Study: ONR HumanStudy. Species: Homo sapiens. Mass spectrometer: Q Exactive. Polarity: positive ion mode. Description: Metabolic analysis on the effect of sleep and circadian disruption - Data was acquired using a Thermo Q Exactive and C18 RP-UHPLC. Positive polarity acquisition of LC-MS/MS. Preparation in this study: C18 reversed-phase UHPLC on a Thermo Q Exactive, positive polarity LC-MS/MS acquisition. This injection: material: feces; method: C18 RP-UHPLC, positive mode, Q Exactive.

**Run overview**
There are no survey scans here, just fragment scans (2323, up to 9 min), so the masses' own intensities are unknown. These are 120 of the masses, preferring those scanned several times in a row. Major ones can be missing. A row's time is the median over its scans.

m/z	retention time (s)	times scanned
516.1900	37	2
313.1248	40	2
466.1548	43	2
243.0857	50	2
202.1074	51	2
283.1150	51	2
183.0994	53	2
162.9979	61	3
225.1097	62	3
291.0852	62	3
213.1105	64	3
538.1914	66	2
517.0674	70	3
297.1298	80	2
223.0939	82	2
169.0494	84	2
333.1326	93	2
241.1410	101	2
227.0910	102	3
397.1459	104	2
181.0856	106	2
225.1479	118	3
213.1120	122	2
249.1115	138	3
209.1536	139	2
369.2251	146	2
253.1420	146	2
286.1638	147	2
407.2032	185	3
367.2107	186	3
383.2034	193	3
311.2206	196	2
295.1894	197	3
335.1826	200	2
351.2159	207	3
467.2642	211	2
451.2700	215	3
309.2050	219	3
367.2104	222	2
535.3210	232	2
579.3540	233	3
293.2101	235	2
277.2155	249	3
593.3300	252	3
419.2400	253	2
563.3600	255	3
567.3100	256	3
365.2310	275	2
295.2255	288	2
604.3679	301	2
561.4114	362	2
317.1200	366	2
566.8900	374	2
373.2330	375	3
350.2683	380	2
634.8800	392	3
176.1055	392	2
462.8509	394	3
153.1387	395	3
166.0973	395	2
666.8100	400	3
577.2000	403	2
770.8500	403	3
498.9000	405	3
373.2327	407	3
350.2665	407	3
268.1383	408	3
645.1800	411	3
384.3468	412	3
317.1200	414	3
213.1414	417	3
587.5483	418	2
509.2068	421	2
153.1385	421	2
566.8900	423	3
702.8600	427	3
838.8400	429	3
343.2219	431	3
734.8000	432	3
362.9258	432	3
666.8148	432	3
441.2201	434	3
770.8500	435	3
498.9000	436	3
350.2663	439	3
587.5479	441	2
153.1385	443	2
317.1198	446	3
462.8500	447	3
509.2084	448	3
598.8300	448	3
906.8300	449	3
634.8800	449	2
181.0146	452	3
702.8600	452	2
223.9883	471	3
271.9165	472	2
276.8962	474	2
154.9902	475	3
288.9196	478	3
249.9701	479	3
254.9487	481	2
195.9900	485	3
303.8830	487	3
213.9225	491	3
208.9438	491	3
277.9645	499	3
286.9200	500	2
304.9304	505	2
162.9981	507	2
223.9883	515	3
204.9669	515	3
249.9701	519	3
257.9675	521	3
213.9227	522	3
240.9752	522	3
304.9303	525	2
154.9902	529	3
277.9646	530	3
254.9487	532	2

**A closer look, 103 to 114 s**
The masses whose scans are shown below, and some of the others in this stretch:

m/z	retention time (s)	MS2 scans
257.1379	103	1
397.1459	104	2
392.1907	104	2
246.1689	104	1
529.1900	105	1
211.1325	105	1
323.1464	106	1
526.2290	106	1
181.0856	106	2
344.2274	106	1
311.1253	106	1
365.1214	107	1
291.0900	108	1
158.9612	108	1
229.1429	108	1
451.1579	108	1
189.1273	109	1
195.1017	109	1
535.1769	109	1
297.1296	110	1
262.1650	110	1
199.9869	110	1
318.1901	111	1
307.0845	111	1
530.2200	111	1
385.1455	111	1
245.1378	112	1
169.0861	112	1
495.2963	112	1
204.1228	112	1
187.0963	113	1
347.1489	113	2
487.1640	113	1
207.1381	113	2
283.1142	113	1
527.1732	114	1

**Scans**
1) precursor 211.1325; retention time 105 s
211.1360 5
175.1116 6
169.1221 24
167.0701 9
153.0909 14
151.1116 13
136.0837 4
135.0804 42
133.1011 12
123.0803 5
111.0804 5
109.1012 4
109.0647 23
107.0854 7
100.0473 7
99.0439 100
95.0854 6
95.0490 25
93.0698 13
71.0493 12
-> Ion formula C12H19O3+; adduct and structure open. (p = 1.00).
Peak formulas, by exact mass: 71.0493 C4H7O+ | 93.0698 C7H9+ | 95.0490 C6H7O+ | 95.0854 C7H11+ | 99.0439 C5H7O2+ | 107.0854 C8H11+ | 109.0647 C7H9O+ | 109.1012 C8H13+ | 111.0804 C7H11O+ | 133.1011 C10H13+ loss of C2H6O3 | 135.0804 C9H11O+ loss of C3H8O2 | 151.1116 C10H15O+ loss of C2H4O2 | 153.0909 C9H13O2+ loss of C3H6O | 167.0701 C9H11O3+ loss of C3H8 | 169.1221 C10H17O2+ loss of C2H2O | 175.1116 C12H15O+ loss of 2 H2O

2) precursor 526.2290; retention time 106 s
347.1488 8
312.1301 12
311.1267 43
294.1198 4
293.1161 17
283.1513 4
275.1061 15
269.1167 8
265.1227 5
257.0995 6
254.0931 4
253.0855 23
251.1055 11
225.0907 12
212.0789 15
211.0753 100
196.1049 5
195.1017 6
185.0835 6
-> Ion C25H36NO11+, likely [M+NH4]+ of C25H32O11; structure open. (p = 0.99). Class: Diarylheptanoids.
Peak formulas, by exact mass: 195.1017 C11H15O3+ | 211.0753 C14H11O2+ | 225.0907 C15H13O2+ | 251.1055 C17H15O2+ | 253.0855 C16H13O3+ | 257.0995 C12H17O6+ | 265.1227 C18H17O2+ | 269.1167 C17H17O3+ | 275.1061 C19H15O2+ | 283.1513 C15H23O5+ | 347.1488 C19H23O6+

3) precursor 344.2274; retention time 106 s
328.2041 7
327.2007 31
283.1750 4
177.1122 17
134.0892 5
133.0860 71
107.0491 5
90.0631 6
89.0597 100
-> heptaethylene glycol, OCCOCCOCCOCCOCCOCCOCCO; C14H30O8, [M+NH4]+. No standard was run. (p = 0.96).
Peak formulas, by exact mass: 89.0597 C4H9O2+ (*CCOCCO) | 107.0491 C7H7O+ | 133.0860 C6H13O3+ (*CCOCCOCCO) | 177.1122 C8H17O4+ (*CCOCCOCCOCCO) | 283.1750 C12H27O7+ (*OCCOCCOCCOCCOCCOCCO) | 327.2007 C14H31O8+ loss of NH3
Possible structures for C14H30O8 [M+NH4]+ (probability): 0.96 heptaethylene glycol, OCCOCCOCCOCCOCCOCCOCCO | 0.04 something else

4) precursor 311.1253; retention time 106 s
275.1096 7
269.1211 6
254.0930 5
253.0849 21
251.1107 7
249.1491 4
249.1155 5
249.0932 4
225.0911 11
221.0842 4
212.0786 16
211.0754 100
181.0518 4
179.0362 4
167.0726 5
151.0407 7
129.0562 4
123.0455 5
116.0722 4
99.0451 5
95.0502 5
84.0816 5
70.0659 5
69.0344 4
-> Small ions: 99.0451 C5H7O2+, 95.0502 C6H7O+.

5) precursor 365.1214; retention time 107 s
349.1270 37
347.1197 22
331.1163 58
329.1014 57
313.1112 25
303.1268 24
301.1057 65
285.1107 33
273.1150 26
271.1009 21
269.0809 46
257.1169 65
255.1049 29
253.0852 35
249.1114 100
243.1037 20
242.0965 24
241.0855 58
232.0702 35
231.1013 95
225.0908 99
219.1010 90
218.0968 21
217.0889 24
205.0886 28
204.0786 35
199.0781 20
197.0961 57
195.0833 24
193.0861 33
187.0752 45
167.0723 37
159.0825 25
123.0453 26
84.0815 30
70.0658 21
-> Mass differences fit 2 H2O to 329.1014, CH2O2 + H2O to 301.1057. Small ions: 84.0815 C5H10N+, 70.0658 C4H8N+.

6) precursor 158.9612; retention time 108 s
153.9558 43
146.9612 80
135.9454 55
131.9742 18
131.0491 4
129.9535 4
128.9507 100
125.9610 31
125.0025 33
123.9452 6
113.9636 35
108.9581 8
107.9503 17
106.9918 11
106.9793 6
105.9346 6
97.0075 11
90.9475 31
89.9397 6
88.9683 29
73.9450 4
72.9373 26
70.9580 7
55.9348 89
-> Reads as inorganic or metal-containing ion. (p = 0.80)

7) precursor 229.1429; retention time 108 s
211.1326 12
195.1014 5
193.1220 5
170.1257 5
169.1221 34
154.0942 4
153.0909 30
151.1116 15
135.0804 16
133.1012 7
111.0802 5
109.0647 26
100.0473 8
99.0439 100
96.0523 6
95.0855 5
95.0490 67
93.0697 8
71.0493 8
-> Ion C12H21O4+, likely [M+H]+ of C12H20O4; structure open. (p = 0.96).
Peak formulas, by exact mass: 71.0493 C4H7O+ | 93.0697 C7H9+ | 95.0490 C6H7O+ | 95.0855 C7H11+ | 99.0439 C5H7O2+ | 109.0647 C7H9O+ | 111.0802 C7H11O+ | 133.1012 C10H13+ | 135.0804 C9H11O+ | 151.1116 C10H15O+ loss of C2H6O3 | 153.0909 C9H13O2+ loss of C3H8O2 | 169.1221 C10H17O2+ loss of C2H4O2 | 193.1220 C12H17O2+ loss of 2 H2O | 195.1014 C11H15O3+ | 211.1326 C12H19O3+ loss of H2O

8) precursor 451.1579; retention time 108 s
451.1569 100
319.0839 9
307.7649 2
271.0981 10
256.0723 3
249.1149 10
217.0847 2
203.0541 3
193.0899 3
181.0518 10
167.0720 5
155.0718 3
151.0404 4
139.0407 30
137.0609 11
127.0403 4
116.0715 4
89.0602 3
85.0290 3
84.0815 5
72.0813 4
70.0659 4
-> Mass differences fit C6H12O6 to 271.0981. Small ions: 116.0715 C5H10NO2+, 89.0602 C4H9O2+, 85.0290 C4H5O2+, 84.0815 C5H10N+, 72.0813 C4H10N+, 70.0659 C4H8N+.

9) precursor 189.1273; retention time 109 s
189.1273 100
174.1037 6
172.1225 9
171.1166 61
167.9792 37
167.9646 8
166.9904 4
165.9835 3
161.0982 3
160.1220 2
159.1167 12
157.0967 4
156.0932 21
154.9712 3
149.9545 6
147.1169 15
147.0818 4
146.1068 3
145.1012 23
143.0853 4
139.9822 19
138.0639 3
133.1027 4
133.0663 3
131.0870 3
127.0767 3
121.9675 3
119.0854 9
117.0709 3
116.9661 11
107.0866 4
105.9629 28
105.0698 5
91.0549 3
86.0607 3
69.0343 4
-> Ion formula C13H17O+; adduct and structure open. (p = 1.00).
Peak formulas, by exact mass: 69.0343 C4H5O+ | 91.0549 C7H7+ loss of C6H10O | 105.0698 C8H9+ loss of C5H8O | 107.0866 C8H11+ loss of C5H6O | 117.0709 C9H9+ loss of C4H8O | 119.0854 C9H11+ loss of C4H6O | 143.0853 C11H11+ loss of C2H6O | 145.1012 C11H13+ loss of C2H4O | 147.0818 C10H11O+ loss of C3H6 | 147.1169 C11H15+ loss of C2H2O | 159.1167 C12H15+ loss of CH2O | 171.1166 C13H15+ loss of H2O | 189.1273 C13H17O+ (precursor)

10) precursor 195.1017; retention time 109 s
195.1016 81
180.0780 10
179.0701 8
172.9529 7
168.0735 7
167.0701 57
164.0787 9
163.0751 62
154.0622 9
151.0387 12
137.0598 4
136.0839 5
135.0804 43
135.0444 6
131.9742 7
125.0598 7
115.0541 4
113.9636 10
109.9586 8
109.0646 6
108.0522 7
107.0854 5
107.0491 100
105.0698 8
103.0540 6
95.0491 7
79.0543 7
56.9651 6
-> Ion formula C11H15O3+; adduct and structure open. (p = 1.00).
Peak formulas, by exact mass: 79.0543 C6H7+ | 95.0491 C6H7O+ | 103.0540 C8H7+ loss of C3H8O3 | 105.0698 C8H9+ loss of C3H6O3 | 107.0491 C7H7O+ loss of C4H8O2 | 107.0854 C8H11+ loss of C3H4O3 | 109.0646 C7H9O+ loss of C4H6O2 | 115.0541 C9H7+ | 125.0598 C7H9O2+ loss of C4H6O | 135.0444 C8H7O2+ loss of C3H8O | 135.0804 C9H11O+ loss of C2H4O2 | 137.0598 C8H9O2+ loss of C3H6O | 151.0387 C8H7O3+ loss of C3H8 | 163.0751 C10H11O2+ loss of CH4O | 167.0701 C9H11O3+ loss of C2H4 | 179.0701 C10H11O3+ loss of CH4 | 195.1016 C11H15O3+ (precursor)
Possible structures for C11H14O3 [M+H]+ (probability): 0.15 2,6-Dimethoxy-4-(1-propenyl)phenol, CC=Cc1cc(OC)c(O)c(OC)c1 | 0.85 something else

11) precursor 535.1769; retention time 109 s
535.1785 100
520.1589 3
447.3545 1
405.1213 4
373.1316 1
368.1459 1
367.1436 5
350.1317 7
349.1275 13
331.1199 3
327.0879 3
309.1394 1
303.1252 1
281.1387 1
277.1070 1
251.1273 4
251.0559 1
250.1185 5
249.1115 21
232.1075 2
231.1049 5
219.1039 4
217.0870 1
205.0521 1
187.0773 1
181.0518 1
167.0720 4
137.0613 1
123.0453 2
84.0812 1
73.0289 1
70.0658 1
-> Tentative composition C24H32NaO12+. Another ion of the same compound would help confirm this. (p = 0.59).
Peak formulas, by exact mass: 73.0289 C3H5O2+ | 123.0453 C7H7O2+ | 217.0870 C13H13O3+ | 251.0559 C12H11O6+ | 281.1387 C15H21O5+ | 303.1252 C17H19O5+ | 327.0879 C9H20NaO11+ | 331.1199 C18H19O6+ | 373.1316 C13H25O12+ | 405.1213 C20H21O9+ | 535.1785 C24H32NaO12+ (precursor)

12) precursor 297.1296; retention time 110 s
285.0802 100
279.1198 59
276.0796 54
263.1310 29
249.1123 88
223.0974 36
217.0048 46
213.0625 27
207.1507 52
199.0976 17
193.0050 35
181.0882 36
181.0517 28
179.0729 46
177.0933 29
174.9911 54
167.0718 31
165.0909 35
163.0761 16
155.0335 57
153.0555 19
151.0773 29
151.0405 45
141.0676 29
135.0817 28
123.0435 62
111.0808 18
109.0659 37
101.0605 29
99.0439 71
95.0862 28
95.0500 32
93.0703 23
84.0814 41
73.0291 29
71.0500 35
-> Mass differences fit H2O to 279.1198. Small ions: 109.0659 C7H9O+, 95.0862 C7H11+, 93.0703 C7H9+, 84.0814 C5H10N+, 73.0291 C3H5O2+.

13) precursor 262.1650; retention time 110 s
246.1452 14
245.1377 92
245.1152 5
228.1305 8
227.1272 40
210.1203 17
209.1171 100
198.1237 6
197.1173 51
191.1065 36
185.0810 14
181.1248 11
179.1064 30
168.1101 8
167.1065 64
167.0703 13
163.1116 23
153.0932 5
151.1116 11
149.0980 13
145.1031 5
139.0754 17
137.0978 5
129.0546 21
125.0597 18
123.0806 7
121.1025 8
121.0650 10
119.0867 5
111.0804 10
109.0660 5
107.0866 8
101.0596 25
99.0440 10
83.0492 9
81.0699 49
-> Ion C12H24NO5+, likely [M+NH4]+ of C12H20O5; structure open. (p = 0.99).
Peak formulas, by exact mass: 81.0699 C6H9+ | 83.0492 C5H7O+ | 99.0440 C5H7O2+ | 101.0596 C5H9O2+ | 107.0866 C8H11+ | 109.0660 C7H9O+ | 111.0804 C7H11O+ | 119.0867 C9H11+ | 121.0650 C8H9O+ | 125.0597 C7H9O2+ | 129.0546 C6H9O3+ | 139.0754 C8H11O2+ | 151.1116 C10H15O+ | 163.1116 C11H15O+ | 167.0703 C9H11O3+ | 167.1065 C10H15O2+ | 179.1064 C11H15O2+ | 185.0810 C9H13O4+ | 191.1065 C12H15O2+ | 197.1173 C11H17O3+ | 209.1171 C12H17O3+ loss of 2 H2O + NH3 | 227.1272 C12H19O4+ loss of H2O + NH3 | 245.1377 C12H21O5+ loss of NH3

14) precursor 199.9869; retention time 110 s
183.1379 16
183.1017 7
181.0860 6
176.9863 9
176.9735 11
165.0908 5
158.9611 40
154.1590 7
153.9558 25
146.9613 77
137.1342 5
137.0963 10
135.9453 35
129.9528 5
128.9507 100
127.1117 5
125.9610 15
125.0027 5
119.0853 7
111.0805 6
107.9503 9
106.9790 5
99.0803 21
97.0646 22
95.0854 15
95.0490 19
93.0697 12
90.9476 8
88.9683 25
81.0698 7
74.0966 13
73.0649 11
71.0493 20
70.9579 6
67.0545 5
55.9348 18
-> Reads as inorganic or metal-containing ion. (p = 0.80)

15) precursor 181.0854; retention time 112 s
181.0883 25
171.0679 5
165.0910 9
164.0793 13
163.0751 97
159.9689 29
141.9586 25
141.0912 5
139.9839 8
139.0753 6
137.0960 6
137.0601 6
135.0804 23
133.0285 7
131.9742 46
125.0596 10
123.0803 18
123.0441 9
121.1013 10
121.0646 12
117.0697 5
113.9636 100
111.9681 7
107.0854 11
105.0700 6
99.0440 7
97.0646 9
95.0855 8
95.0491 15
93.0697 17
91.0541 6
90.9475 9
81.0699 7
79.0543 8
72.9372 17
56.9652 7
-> Ion formula C10H13O3+; adduct and structure open.

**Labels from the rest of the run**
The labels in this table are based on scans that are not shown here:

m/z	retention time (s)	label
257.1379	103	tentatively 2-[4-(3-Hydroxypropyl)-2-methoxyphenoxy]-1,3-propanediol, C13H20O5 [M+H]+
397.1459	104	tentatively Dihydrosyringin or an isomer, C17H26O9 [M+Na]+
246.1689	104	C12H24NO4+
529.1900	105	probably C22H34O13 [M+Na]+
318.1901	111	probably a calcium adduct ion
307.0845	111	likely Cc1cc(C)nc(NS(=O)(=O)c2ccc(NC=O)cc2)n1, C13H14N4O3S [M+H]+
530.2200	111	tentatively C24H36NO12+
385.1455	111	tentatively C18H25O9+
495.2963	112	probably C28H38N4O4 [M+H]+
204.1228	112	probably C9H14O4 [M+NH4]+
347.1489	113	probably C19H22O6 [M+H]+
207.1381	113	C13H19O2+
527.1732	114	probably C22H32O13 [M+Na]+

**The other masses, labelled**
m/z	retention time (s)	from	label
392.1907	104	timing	probably [M+NH4]+ of the molecule that gives 397.1459 (tentatively Dihydrosyringin or an isomer)
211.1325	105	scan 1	C12H19O3+
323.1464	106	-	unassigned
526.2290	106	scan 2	probably C25H32O11 [M+NH4]+
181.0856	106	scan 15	probably C10H13O3+
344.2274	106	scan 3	heptaethylene glycol, C14H30O8 [M+NH4]+, usually a lab contaminant
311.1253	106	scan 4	unassigned
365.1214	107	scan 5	unassigned
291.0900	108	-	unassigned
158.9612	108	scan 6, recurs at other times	probably an inorganic or metal-containing ion (perhaps background, or a peak's tail)
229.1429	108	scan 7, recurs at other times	probably C12H20O4 [M+H]+ (perhaps background, or a peak's tail)
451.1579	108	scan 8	unassigned
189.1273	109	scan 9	C13H17O+
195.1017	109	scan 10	C11H15O3+
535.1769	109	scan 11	tentatively C24H32NaO12+
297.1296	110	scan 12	unassigned
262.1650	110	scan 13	probably C12H20O5 [M+NH4]+
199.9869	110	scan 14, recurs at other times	probably an inorganic or metal-containing ion (perhaps background, or a peak's tail)
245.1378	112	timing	probably [M+H]+ of the molecule that gives 262.1650 (C12H20O5)
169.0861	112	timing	probably [M+H-H2O]+ of the molecule that gives 204.1228 (C9H14O4)
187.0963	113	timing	probably [M+H]+ of the molecule that gives 204.1228 (C9H14O4)
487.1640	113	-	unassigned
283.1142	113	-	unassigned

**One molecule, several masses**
- At 104 s, 2 masses probably come from one molecule, tentatively Dihydrosyringin or an isomer (C17H26O9): 397.1459 [M+Na]+ and 392.1907 [M+NH4]+.
- At 110 s, 2 masses probably come from one molecule, C12H20O5: 262.1650 [M+NH4]+ and 245.1378 [M+H]+.
- At 112 s, 3 masses probably come from one molecule, C9H14O4: 204.1228 [M+NH4]+, 187.0963 [M+H]+ and 169.0861 [M+H-H2O]+.